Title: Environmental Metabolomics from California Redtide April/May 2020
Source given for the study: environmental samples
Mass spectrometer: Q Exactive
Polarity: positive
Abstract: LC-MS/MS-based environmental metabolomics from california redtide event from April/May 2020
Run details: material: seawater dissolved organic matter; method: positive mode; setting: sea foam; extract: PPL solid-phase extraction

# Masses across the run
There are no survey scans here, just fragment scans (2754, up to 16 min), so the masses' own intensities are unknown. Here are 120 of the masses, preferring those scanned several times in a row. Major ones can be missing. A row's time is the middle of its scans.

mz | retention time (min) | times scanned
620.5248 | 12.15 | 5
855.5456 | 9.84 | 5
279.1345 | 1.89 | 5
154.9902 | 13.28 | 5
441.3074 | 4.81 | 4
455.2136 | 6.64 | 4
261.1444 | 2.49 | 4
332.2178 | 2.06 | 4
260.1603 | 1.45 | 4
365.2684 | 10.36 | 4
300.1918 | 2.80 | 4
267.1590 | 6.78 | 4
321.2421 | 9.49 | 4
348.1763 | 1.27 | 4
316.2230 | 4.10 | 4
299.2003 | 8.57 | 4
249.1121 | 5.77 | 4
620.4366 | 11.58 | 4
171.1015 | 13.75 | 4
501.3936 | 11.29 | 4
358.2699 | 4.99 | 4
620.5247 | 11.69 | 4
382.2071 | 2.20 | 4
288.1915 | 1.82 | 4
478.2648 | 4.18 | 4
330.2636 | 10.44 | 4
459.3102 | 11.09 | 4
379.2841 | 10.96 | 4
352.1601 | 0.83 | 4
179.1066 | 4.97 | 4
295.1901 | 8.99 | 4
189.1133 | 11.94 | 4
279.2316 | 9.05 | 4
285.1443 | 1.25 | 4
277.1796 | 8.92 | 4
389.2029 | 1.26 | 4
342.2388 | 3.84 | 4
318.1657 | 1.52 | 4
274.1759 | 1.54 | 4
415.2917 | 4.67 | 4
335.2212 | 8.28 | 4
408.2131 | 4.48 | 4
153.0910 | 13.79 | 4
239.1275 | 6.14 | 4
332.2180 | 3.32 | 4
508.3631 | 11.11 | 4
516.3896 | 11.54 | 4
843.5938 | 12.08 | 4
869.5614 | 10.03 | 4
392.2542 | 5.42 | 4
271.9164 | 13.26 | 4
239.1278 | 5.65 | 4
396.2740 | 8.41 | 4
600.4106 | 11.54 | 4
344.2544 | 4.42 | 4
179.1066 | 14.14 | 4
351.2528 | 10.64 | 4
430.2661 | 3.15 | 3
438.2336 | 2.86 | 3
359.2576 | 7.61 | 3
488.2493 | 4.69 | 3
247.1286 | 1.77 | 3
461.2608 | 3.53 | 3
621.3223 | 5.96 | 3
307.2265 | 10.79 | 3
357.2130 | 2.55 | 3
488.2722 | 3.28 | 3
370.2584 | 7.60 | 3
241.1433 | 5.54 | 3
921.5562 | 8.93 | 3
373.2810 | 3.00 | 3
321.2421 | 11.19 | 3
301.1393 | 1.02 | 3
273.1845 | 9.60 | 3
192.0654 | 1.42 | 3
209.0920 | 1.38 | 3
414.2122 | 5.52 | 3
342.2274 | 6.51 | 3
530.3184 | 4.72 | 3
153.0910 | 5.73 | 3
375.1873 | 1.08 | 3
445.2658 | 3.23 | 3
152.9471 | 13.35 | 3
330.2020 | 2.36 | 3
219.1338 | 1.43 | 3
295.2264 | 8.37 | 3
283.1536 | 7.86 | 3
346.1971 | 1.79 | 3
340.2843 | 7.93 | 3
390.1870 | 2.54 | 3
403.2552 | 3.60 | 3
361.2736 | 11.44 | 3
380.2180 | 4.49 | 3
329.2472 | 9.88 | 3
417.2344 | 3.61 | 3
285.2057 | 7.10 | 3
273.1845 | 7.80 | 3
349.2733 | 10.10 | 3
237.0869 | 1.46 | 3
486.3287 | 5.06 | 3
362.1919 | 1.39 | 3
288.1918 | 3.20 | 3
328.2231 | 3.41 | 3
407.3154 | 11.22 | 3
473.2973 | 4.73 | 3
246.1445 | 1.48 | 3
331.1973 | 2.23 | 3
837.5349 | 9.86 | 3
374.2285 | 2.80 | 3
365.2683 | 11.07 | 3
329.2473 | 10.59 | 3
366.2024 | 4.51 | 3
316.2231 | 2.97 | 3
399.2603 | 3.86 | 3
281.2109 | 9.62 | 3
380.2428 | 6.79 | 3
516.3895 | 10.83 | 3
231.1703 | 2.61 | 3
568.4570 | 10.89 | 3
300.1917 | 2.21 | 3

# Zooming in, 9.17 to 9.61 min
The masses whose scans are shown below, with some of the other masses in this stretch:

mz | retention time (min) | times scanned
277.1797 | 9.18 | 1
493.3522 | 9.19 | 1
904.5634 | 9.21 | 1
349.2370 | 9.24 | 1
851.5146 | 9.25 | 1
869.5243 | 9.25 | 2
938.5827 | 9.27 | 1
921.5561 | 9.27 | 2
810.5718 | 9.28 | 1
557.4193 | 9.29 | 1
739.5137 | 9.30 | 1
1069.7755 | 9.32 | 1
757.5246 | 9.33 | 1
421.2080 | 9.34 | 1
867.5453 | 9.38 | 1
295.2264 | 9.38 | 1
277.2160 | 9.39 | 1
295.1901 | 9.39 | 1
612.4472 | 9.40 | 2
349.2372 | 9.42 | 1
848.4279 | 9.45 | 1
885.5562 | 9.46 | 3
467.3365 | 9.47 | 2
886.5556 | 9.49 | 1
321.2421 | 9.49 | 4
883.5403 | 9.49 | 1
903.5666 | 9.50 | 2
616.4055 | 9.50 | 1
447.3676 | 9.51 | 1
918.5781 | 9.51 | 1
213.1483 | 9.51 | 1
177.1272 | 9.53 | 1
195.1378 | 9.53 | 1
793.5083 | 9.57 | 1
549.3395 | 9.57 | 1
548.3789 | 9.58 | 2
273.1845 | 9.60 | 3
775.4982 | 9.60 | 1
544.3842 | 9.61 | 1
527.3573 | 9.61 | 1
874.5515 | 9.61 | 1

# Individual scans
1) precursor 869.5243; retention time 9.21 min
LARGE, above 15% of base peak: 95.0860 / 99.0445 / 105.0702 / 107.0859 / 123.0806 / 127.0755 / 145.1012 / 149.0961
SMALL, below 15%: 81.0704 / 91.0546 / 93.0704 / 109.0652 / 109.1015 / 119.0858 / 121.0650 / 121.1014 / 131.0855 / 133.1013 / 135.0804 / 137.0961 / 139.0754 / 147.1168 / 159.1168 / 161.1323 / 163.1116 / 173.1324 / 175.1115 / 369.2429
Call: Tentative composition C46H77O15+. Another ion of the same compound would help confirm this. Confidence 0.69.
Peaks:
  81.0704 C6H9+
  91.0546 C7H7+
  93.0704 C7H9+
  95.0860 C7H11+
  99.0445 C5H7O2+
  105.0702 C8H9+
  107.0859 C8H11+
  109.0652 C7H9O+
  109.1015 C8H13+
  119.0858 C9H11+
  121.0650 C8H9O+
  127.0755 C7H11O2+
  135.0804 C9H11O+
  137.0961 C9H13O+
  139.0754 C8H11O2+
  147.1168 C11H15+
  149.0961 C10H13O+
  159.1168 C12H15+
  161.1323 C12H17+
  163.1116 C11H15O+
  173.1324 C13H17+
  175.1115 C12H15O+
  369.2429 C24H33O3+

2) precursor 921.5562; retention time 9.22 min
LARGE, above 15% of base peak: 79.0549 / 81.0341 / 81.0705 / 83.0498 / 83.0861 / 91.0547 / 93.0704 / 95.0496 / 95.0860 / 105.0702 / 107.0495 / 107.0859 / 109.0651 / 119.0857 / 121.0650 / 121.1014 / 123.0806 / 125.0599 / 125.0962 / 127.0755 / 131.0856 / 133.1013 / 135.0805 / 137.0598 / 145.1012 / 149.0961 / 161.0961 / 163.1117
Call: Tentative composition C50H81O15+. Confidence 0.55.
Peaks:
  79.0549 C6H7+
  81.0341 C5H5O+
  81.0705 C6H9+
  83.0498 C5H7O+
  83.0861 C6H11+
  91.0547 C7H7+
  93.0704 C7H9+
  95.0496 C6H7O+
  95.0860 C7H11+
  105.0702 C8H9+
  107.0495 C7H7O+
  107.0859 C8H11+
  109.0651 C7H9O+
  119.0857 C9H11+
  121.0650 C8H9O+
  125.0599 C7H9O2+
  125.0962 C8H13O+
  127.0755 C7H11O2+
  135.0805 C9H11O+
  137.0598 C8H9O2+
  149.0961 C10H13O+
  161.0961 C11H13O+
  163.1117 C11H15O+

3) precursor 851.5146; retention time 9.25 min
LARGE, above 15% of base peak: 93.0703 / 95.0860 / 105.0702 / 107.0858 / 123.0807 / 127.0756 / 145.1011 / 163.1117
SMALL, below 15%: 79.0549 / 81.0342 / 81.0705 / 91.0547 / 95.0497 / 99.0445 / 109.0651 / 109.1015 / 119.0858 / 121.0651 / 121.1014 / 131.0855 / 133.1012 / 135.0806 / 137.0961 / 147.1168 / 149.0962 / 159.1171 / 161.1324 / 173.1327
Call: Tentative composition C46H75O14+. Confidence 0.76.
Peaks:
  79.0549 C6H7+
  81.0342 C5H5O+
  81.0705 C6H9+
  91.0547 C7H7+
  93.0703 C7H9+
  95.0497 C6H7O+
  95.0860 C7H11+
  99.0445 C5H7O2+
  105.0702 C8H9+
  107.0858 C8H11+
  109.0651 C7H9O+
  109.1015 C8H13+
  119.0858 C9H11+
  121.0651 C8H9O+
  127.0756 C7H11O2+
  135.0806 C9H11O+
  137.0961 C9H13O+
  147.1168 C11H15+
  149.0962 C10H13O+
  159.1171 C12H15+
  161.1324 C12H17+
  163.1117 C11H15O+
  173.1327 C13H17+

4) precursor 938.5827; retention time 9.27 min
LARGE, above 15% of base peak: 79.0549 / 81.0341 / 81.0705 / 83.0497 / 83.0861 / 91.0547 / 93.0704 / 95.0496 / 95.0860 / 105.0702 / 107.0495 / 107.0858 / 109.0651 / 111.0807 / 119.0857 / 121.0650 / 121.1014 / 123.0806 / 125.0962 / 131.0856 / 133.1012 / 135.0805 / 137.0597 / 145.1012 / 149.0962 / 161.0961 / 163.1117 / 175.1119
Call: C50H84NO15+; most likely C50H80O15 as [M+NH4]+. No structure assigned. Confidence 0.82.
Peaks:
  79.0549 C6H7+
  81.0341 C5H5O+
  81.0705 C6H9+
  83.0497 C5H7O+
  83.0861 C6H11+
  91.0547 C7H7+
  93.0704 C7H9+
  95.0496 C6H7O+
  95.0860 C7H11+
  105.0702 C8H9+
  107.0495 C7H7O+
  107.0858 C8H11+
  109.0651 C7H9O+
  111.0807 C7H11O+
  119.0857 C9H11+
  121.0650 C8H9O+
  125.0962 C8H13O+
  135.0805 C9H11O+
  137.0597 C8H9O2+
  149.0962 C10H13O+
  161.0961 C11H13O+
  163.1117 C11H15O+
  175.1119 C12H15O+

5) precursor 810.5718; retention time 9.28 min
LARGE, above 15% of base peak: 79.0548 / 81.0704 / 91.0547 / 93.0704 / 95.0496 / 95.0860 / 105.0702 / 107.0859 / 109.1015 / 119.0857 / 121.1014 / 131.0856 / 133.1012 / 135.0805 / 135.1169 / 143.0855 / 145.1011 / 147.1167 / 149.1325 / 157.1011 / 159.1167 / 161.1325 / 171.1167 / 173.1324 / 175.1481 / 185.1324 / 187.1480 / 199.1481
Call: Low-mass fragments fit 173.1324 C13H17+, 171.1167 C13H15+, 161.1325 C12H17+, 159.1167 C12H15+, 157.1011 C12H13+, 149.1325 C11H17+, 147.1167 C11H15+, 143.0855 C11H11+, 135.1169 C10H15+, 135.0805 C9H11O+, 119.0857 C9H11+, 109.1015 C8H13+, 107.0859 C8H11+, 105.0702 C8H9+, 95.0860 C7H11+, 95.0496 C6H7O+, 93.0704 C7H9+, 91.0547 C7H7+, 81.0704 C6H9+, 79.0548 C6H7+. Possible markers: 91.0547 (benzyl or tropylium). No formula scored well. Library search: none.

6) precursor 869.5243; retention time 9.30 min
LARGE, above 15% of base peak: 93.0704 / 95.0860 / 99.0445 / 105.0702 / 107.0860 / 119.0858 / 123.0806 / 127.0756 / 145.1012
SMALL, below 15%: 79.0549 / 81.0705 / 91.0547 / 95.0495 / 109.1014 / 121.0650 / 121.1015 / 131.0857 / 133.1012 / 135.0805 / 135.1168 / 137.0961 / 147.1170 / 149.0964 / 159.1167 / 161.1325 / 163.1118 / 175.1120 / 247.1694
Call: Tentative composition C46H77O15+. Another ion of the same compound would help confirm this. Confidence 0.69.
Peaks:
  79.0549 C6H7+
  81.0705 C6H9+
  91.0547 C7H7+
  93.0704 C7H9+
  95.0495 C6H7O+
  95.0860 C7H11+
  99.0445 C5H7O2+
  105.0702 C8H9+
  107.0860 C8H11+
  109.1014 C8H13+
  119.0858 C9H11+
  121.0650 C8H9O+
  127.0756 C7H11O2+
  135.0805 C9H11O+
  135.1168 C10H15+
  137.0961 C9H13O+
  147.1170 C11H15+
  149.0964 C10H13O+
  159.1167 C12H15+
  161.1325 C12H17+
  163.1118 C11H15O+
  175.1120 C12H15O+
  247.1694 C16H23O2+

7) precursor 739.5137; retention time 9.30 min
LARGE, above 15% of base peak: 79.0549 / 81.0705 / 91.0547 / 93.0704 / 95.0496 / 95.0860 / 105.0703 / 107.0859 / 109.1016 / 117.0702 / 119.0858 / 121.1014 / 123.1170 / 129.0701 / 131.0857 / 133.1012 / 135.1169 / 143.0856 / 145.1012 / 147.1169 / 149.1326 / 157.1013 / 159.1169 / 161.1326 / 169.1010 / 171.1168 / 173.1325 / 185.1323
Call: Tentative formulas, best first: C45H71O8+, score 0.75. The first would be C45H70O8 as [M+H]+. Assuming C45H71O8+: fragment formulas: 185.1323 C14H17+, 173.1325 C13H17+, 171.1168 C13H15+, 169.1010 C13H13+, 161.1326 C12H17+, 159.1169 C12H15+, 157.1013 C12H13+, 149.1326 C11H17+, 147.1169 C11H15+, 143.0856 C11H11+, 135.1169 C10H15+, 129.0701 C10H9+, 123.1170 C9H15+, 119.0858 C9H11+, 117.0702 C9H9+, 109.1016 C8H13+, 107.0859 C8H11+, 105.0703 C8H9+, 95.0860 C7H11+, 95.0496 C6H7O+, 93.0704 C7H9+, 91.0547 C7H7+, 81.0705 C6H9+, 79.0549 C6H7+. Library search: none.

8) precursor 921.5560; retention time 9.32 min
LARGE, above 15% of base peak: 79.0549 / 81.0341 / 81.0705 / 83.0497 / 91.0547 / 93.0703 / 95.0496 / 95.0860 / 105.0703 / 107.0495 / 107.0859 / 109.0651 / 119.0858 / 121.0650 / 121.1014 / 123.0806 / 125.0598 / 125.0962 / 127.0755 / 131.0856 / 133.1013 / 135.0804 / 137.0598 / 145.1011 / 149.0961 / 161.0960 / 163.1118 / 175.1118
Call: Appears at about the same time as scan 4, and the two masses fit one molecule, C50H80O15, as [M+NH4]+ there and [M+H]+ here. That would make the ion C50H81O15+.
Peaks:
  79.0549 C6H7+
  81.0341 C5H5O+
  81.0705 C6H9+
  83.0497 C5H7O+
  91.0547 C7H7+
  93.0703 C7H9+
  95.0496 C6H7O+
  95.0860 C7H11+
  105.0703 C8H9+
  107.0495 C7H7O+
  107.0859 C8H11+
  109.0651 C7H9O+
  119.0858 C9H11+
  121.0650 C8H9O+
  125.0598 C7H9O2+
  125.0962 C8H13O+
  127.0755 C7H11O2+
  135.0804 C9H11O+
  137.0598 C8H9O2+
  149.0961 C10H13O+
  161.0960 C11H13O+
  163.1118 C11H15O+
  175.1118 C12H15O+

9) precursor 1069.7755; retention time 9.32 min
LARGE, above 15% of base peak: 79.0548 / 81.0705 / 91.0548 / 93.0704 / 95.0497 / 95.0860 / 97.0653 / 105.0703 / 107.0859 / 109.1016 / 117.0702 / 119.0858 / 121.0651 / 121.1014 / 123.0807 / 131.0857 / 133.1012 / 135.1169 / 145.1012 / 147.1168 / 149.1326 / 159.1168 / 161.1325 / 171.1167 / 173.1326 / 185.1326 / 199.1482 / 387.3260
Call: Low-mass fragments fit 173.1326 C13H17+, 171.1167 C13H15+, 161.1325 C12H17+, 159.1168 C12H15+, 149.1326 C11H17+, 147.1168 C11H15+, 135.1169 C10H15+, 121.0651 C8H9O+, 119.0858 C9H11+, 117.0702 C9H9+, 109.1016 C8H13+, 107.0859 C8H11+, 105.0703 C8H9+, 97.0653 C6H9O+, 95.0860 C7H11+, 95.0497 C6H7O+, 93.0704 C7H9+, 91.0548 C7H7+, 81.0705 C6H9+, 79.0548 C6H7+. Possible markers: 91.0548 (benzyl or tropylium). No formula scored well. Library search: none.

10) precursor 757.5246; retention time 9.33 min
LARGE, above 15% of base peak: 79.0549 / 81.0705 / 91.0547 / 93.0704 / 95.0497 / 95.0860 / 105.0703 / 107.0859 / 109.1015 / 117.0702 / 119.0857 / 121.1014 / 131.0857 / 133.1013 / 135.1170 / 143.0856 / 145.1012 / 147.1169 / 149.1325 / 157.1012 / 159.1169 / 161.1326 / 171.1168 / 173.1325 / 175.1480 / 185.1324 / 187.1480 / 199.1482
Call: Tentative composition C45H73O9+. Another ion of the same compound would help confirm this. Confidence 0.79.
Peaks:
  79.0549 C6H7+
  81.0705 C6H9+
  91.0547 C7H7+
  93.0704 C7H9+
  95.0497 C6H7O+
  95.0860 C7H11+
  105.0703 C8H9+
  107.0859 C8H11+
  109.1015 C8H13+
  117.0702 C9H9+
  119.0857 C9H11+
  135.1170 C10H15+
  143.0856 C11H11+
  147.1169 C11H15+
  149.1325 C11H17+
  157.1012 C12H13+
  159.1169 C12H15+
  161.1326 C12H17+
  171.1168 C13H15+
  173.1325 C13H17+
  175.1480 C13H19+
  185.1324 C14H17+
  187.1480 C14H19+
  199.1482 C15H19+

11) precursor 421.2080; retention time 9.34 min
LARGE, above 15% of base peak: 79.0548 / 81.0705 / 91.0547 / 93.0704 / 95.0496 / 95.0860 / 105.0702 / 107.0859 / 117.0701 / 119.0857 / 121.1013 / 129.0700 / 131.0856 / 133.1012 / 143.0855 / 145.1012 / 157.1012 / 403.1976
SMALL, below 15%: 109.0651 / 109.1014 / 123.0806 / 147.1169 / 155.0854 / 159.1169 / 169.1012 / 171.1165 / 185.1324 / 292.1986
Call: Precursor loses H2O to 403.1976. Tentative formulas, best first: C20H29N4O6+, score 0.75. The first would be C20H28N4O6 as [M+H]+. Assuming C20H29N4O6+: fragment formulas: 403.1976 C20H27N4O5+, 185.1324 C14H17+, 171.1165 C13H15+, 169.1012 C13H13+, 159.1169 C12H15+, 157.1012 C12H13+, 155.0854 C12H11+, 147.1169 C11H15+, 143.0855 C11H11+, 129.0700 C10H9+, 119.0857 C9H11+, 117.0701 C9H9+, 109.1014 C8H13+, 109.0651 C7H9O+, 107.0859 C8H11+, 105.0702 C8H9+, 95.0860 C7H11+, 95.0496 C6H7O+, 93.0704 C7H9+, 91.0547 C7H7+, 81.0705 C6H9+, 79.0548 C6H7+. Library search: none.

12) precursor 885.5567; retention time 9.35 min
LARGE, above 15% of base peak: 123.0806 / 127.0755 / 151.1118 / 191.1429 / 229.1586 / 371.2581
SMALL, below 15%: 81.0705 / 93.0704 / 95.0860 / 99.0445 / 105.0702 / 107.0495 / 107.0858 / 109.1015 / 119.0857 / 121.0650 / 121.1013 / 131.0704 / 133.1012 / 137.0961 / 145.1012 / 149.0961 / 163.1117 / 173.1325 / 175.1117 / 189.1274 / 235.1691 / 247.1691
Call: Tentative composition C47H81O15+. Confidence 0.77.
Peaks:
  81.0705 C6H9+
  93.0704 C7H9+
  95.0860 C7H11+
  99.0445 C5H7O2+
  105.0702 C8H9+
  107.0495 C7H7O+
  107.0858 C8H11+
  109.1015 C8H13+
  119.0857 C9H11+
  121.0650 C8H9O+
  127.0755 C7H11O2+
  131.0704 C6H11O3+
  137.0961 C9H13O+
  149.0961 C10H13O+
  151.1118 C10H15O+
  163.1117 C11H15O+
  173.1325 C13H17+
  175.1117 C12H15O+
  189.1274 C13H17O+
  191.1429 C13H19O+
  229.1586 C16H21O+
  235.1691 C15H23O2+
  247.1691 C16H23O2+
  371.2581 C24H35O3+

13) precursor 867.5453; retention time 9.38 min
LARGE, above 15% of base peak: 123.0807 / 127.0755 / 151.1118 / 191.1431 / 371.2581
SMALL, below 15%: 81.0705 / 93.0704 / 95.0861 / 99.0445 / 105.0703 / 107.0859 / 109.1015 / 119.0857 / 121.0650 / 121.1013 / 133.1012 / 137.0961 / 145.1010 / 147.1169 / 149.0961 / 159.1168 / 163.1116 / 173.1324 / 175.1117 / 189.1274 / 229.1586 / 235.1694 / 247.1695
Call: Likely Dianemycin, COC1CCC(OC2CC(C3(C)CCC4(CC(O)C(C)C(C(C)C=C(C)C(=O)C(C)CC(C)C(=O)O)O4)O3)OC3(OC(C4OC(O)(CO)C(C)CC4C)CC3C)C2C)OC1C or a close isomer (C47H78O14, [M+H]+). Confidence 0.71.
Peaks:
  81.0705 C6H9+
  93.0704 C7H9+
  95.0861 C7H11+
  99.0445 C5H7O2+
  105.0703 C8H9+
  107.0859 C8H11+
  109.1015 C8H13+
  119.0857 C9H11+
  121.0650 C8H9O+
  127.0755 C7H11O2+
  137.0961 C9H13O+
  147.1169 C11H15+
  149.0961 C10H13O+
  151.1118 C10H15O+
  159.1168 C12H15+
  163.1116 C11H15O+
  173.1324 C13H17+
  175.1117 C12H15O+
  189.1274 C13H17O+
  191.1431 C13H19O+
  229.1586 C16H21O+
  235.1694 C15H23O2+
  247.1695 C16H23O2+
  371.2581 C24H35O3+

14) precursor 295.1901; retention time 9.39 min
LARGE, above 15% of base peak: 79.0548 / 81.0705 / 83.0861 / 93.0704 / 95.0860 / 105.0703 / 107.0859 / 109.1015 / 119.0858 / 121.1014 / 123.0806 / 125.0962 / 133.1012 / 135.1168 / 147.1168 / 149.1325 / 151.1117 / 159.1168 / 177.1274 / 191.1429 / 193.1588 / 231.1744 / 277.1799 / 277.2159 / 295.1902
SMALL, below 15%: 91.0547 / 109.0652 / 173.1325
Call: Tentative composition C17H27O4+. Confidence 0.73.
Peaks:
  79.0548 C6H7+
  81.0705 C6H9+
  83.0861 C6H11+
  91.0547 C7H7+
  93.0704 C7H9+
  95.0860 C7H11+
  105.0703 C8H9+
  107.0859 C8H11+
  109.0652 C7H9O+
  109.1015 C8H13+
  119.0858 C9H11+
  125.0962 C8H13O+
  135.1168 C10H15+
  147.1168 C11H15+
  149.1325 C11H17+
  151.1117 C10H15O+
  159.1168 C12H15+
  173.1325 C13H17+
  177.1274 C12H17O+
  191.1429 C13H19O+
  193.1588 C13H21O+
  231.1744 C16H23O+ loss of CH2O2 + H2O
  277.1799 C17H25O3+ loss of H2O
  295.1902 precursor

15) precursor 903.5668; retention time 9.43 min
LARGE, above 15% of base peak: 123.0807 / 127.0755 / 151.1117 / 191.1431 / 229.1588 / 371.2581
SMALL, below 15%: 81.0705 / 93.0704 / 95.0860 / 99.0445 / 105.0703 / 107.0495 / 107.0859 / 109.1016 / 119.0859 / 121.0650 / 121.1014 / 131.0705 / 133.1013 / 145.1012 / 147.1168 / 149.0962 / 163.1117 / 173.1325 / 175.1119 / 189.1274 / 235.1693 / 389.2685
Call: Tentative composition C47H83O16+. Another ion of the same compound would help confirm this. Confidence 0.72.
Peaks:
  81.0705 C6H9+
  93.0704 C7H9+
  95.0860 C7H11+
  99.0445 C5H7O2+
  105.0703 C8H9+
  107.0495 C7H7O+
  107.0859 C8H11+
  109.1016 C8H13+
  119.0859 C9H11+
  121.0650 C8H9O+
  127.0755 C7H11O2+
  131.0705 C6H11O3+
  147.1168 C11H15+
  149.0962 C10H13O+
  151.1117 C10H15O+
  163.1117 C11H15O+
  173.1325 C13H17+
  175.1119 C12H15O+
  189.1274 C13H17O+
  191.1431 C13H19O+
  229.1588 C16H21O+
  235.1693 C15H23O2+
  371.2581 C24H35O3+
  389.2685 C24H37O4+

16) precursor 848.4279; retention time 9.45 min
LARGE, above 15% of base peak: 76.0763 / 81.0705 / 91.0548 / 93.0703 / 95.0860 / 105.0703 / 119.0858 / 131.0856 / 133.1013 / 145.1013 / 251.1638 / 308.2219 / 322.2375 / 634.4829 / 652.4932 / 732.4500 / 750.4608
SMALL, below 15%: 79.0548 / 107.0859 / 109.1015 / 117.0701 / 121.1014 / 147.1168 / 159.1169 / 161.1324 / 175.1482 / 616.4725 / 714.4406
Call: Low-mass fragments fit 161.1324 C12H17+, 159.1169 C12H15+, 147.1168 C11H15+, 119.0858 C9H11+, 117.0701 C9H9+, 109.1015 C8H13+, 107.0859 C8H11+, 105.0703 C8H9+, 95.0860 C7H11+, 93.0703 C7H9+, 91.0548 C7H7+, 81.0705 C6H9+, 79.0548 C6H7+. Possible markers: 91.0548 (benzyl or tropylium). No formula scored well. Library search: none.

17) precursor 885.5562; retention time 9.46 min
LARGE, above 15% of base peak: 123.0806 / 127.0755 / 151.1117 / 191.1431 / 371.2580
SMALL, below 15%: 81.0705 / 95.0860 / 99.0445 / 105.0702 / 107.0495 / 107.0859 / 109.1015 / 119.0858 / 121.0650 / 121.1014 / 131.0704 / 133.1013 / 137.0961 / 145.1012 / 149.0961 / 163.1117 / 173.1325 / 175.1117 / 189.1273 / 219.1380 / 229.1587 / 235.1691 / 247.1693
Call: Tentative composition C47H81O15+. Confidence 0.77.
Peaks:
  81.0705 C6H9+
  95.0860 C7H11+
  99.0445 C5H7O2+
  105.0702 C8H9+
  107.0495 C7H7O+
  107.0859 C8H11+
  109.1015 C8H13+
  119.0858 C9H11+
  121.0650 C8H9O+
  127.0755 C7H11O2+
  131.0704 C6H11O3+
  137.0961 C9H13O+
  149.0961 C10H13O+
  151.1117 C10H15O+
  163.1117 C11H15O+
  173.1325 C13H17+
  175.1117 C12H15O+
  189.1273 C13H17O+
  191.1431 C13H19O+
  219.1380 C14H19O2+
  229.1587 C16H21O+
  235.1691 C15H23O2+
  247.1693 C16H23O2+
  371.2580 C24H35O3+

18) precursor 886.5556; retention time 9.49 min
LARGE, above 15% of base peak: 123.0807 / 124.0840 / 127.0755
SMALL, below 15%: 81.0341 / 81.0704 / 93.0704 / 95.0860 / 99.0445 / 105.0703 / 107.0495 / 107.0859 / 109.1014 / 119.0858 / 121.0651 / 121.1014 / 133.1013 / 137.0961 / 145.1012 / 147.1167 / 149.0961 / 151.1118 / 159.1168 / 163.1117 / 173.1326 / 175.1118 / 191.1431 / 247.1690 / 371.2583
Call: Low-mass fragments fit 173.1326 C13H17+, 163.1117 C11H15O+, 159.1168 C12H15+, 151.1118 C10H15O+, 149.0961 C10H13O+, 147.1167 C11H15+, 137.0961 C9H13O+, 127.0755 C7H11O2+, 121.0651 C8H9O+, 119.0858 C9H11+, 109.1014 C8H13+, 107.0859 C8H11+, 107.0495 C7H7O+, 105.0703 C8H9+, 99.0445 C5H7O2+, 95.0860 C7H11+, 93.0704 C7H9+, 81.0704 C6H9+, 81.0341 C5H5O+. No formula scored well. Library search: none.

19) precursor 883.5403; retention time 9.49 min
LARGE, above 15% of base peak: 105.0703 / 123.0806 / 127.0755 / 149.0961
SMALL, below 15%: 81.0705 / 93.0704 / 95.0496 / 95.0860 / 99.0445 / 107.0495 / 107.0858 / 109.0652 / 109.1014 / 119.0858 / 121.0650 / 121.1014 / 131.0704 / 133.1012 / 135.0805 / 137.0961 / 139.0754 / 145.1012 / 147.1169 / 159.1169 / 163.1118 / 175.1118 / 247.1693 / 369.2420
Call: Tentative composition C47H79O15+. Confidence 0.75.
Peaks:
  81.0705 C6H9+
  93.0704 C7H9+
  95.0496 C6H7O+
  95.0860 C7H11+
  99.0445 C5H7O2+
  105.0703 C8H9+
  107.0495 C7H7O+
  107.0858 C8H11+
  109.0652 C7H9O+
  109.1014 C8H13+
  119.0858 C9H11+
  121.0650 C8H9O+
  127.0755 C7H11O2+
  131.0704 C6H11O3+
  135.0805 C9H11O+
  137.0961 C9H13O+
  139.0754 C8H11O2+
  147.1169 C11H15+
  149.0961 C10H13O+
  159.1169 C12H15+
  163.1118 C11H15O+
  175.1118 C12H15O+
  247.1693 C16H23O2+
  369.2420 C24H33O3+

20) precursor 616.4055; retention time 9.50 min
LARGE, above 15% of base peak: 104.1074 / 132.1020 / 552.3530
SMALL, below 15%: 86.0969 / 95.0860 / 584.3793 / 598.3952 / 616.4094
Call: Precursor loses CH4O to 584.3793. Tentative formulas, best first: C32H58NO10+, score 0.87. The first would be C32H57NO10 as [M+H]+. Assuming C32H58NO10+: peaks explained: 598.3952 C32H56NO9+, 584.3793 C31H54NO9+, 552.3530 C30H50NO8+, 132.1020 C6H14NO2+, 104.1074 C5H14NO+, 95.0860 C7H11+, 86.0969 C5H12N+. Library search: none.

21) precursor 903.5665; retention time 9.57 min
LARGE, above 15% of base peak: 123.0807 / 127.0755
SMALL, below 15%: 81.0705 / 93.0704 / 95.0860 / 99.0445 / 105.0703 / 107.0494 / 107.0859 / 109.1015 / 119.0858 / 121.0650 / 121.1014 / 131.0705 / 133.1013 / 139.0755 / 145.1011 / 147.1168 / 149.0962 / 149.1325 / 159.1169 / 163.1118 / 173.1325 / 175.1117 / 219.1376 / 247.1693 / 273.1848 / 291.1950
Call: Tentative composition C47H83O16+. Another ion of the same compound would help confirm this. Confidence 0.73.
Peaks:
  81.0705 C6H9+
  93.0704 C7H9+
  95.0860 C7H11+
  99.0445 C5H7O2+
  105.0703 C8H9+
  107.0494 C7H7O+
  107.0859 C8H11+
  109.1015 C8H13+
  119.0858 C9H11+
  121.0650 C8H9O+
  127.0755 C7H11O2+
  131.0705 C6H11O3+
  139.0755 C8H11O2+
  147.1168 C11H15+
  149.0962 C10H13O+
  149.1325 C11H17+
  159.1169 C12H15+
  163.1118 C11H15O+
  173.1325 C13H17+
  175.1117 C12H15O+
  219.1376 C14H19O2+
  247.1693 C16H23O2+
  273.1848 C18H25O2+
  291.1950 C18H27O3+

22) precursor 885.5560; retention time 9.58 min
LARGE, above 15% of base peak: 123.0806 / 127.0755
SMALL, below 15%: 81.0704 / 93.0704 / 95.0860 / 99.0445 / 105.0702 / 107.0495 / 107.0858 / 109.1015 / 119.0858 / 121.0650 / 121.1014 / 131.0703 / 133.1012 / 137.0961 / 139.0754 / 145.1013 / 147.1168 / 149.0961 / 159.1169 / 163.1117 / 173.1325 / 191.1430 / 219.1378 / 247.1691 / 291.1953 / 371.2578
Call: Tentative composition C47H81O15+. Confidence 0.77.
Peaks:
  81.0704 C6H9+
  93.0704 C7H9+
  95.0860 C7H11+
  99.0445 C5H7O2+
  105.0702 C8H9+
  107.0495 C7H7O+
  107.0858 C8H11+
  109.1015 C8H13+
  119.0858 C9H11+
  121.0650 C8H9O+
  127.0755 C7H11O2+
  131.0703 C6H11O3+
  137.0961 C9H13O+
  139.0754 C8H11O2+
  147.1168 C11H15+
  149.0961 C10H13O+
  159.1169 C12H15+
  163.1117 C11H15O+
  173.1325 C13H17+
  191.1430 C13H19O+
  219.1378 C14H19O2+
  247.1691 C16H23O2+
  291.1953 C18H27O3+
  371.2578 C24H35O3+

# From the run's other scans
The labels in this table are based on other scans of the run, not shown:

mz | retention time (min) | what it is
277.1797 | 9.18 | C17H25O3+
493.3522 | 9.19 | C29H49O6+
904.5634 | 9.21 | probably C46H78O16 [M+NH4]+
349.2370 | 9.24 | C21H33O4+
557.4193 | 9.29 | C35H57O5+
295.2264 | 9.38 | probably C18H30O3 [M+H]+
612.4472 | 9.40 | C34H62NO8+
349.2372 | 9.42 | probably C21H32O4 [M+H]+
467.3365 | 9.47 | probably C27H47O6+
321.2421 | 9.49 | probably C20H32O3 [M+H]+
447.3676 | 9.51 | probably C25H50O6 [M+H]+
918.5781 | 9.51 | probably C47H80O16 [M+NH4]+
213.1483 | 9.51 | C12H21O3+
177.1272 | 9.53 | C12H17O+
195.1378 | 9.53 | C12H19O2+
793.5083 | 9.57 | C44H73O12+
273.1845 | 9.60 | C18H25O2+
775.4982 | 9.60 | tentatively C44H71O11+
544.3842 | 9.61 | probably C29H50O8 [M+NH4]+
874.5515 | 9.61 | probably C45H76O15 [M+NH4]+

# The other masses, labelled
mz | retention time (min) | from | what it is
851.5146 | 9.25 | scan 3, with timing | probably [M+H-2H2O]+ of the molecule that gives 904.5634 (C46H78O16)
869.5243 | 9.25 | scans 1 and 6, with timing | probably [M+H-H2O]+ of the molecule that gives 904.5634 (C46H78O16)
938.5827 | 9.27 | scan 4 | probably C50H80O15 [M+NH4]+
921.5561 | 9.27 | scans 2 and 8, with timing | probably [M+H]+ of the molecule that gives 938.5827 (C50H80O15)
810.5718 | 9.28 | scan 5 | unassigned
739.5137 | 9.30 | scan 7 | unassigned
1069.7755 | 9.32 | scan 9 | unassigned
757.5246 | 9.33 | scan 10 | tentatively C45H73O9+
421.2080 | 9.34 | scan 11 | unassigned
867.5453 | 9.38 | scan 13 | likely Dianemycin or an isomer, C47H78O14 [M+H]+
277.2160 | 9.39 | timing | probably [M+H-H2O]+ of the molecule that gives 295.2264 (C18H30O3)
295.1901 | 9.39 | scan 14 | tentatively C17H27O4+
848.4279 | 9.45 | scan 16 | unassigned
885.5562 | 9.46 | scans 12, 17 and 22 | tentatively C47H81O15+
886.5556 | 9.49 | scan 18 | unassigned
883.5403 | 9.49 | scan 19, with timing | probably [M+H-H2O]+ of the molecule that gives 918.5781 (C47H80O16)
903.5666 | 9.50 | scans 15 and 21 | tentatively C47H83O16+
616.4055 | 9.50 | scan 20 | unassigned
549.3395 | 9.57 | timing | probably [M+Na]+ of the molecule that gives 544.3842 (C29H50O8)
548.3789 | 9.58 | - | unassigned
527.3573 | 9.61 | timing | probably [M+H]+ of the molecule that gives 544.3842 (C29H50O8)

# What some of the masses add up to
- At 9.21 min, 3 masses probably come from one molecule, C46H78O16: 904.5634 [M+NH4]+, 869.5243 [M+H-H2O]+ and 851.5146 [M+H-2H2O]+.
- At 9.27 min, 2 masses probably come from one molecule, C50H80O15: 938.5827 [M+NH4]+ and 921.5561 [M+H]+.
- At 9.38 min, 2 masses probably come from one molecule, C18H30O3: 295.2264 [M+H]+ and 277.2160 [M+H-H2O]+.
- At 9.51 min, 2 masses probably come from one molecule, C47H80O16: 918.5781 [M+NH4]+ and 883.5403 [M+H-H2O]+.
- At 9.61 min, 3 masses probably come from one molecule, C29H50O8: 544.3842 [M+NH4]+, 527.3573 [M+H]+ and 549.3395 [M+Na]+.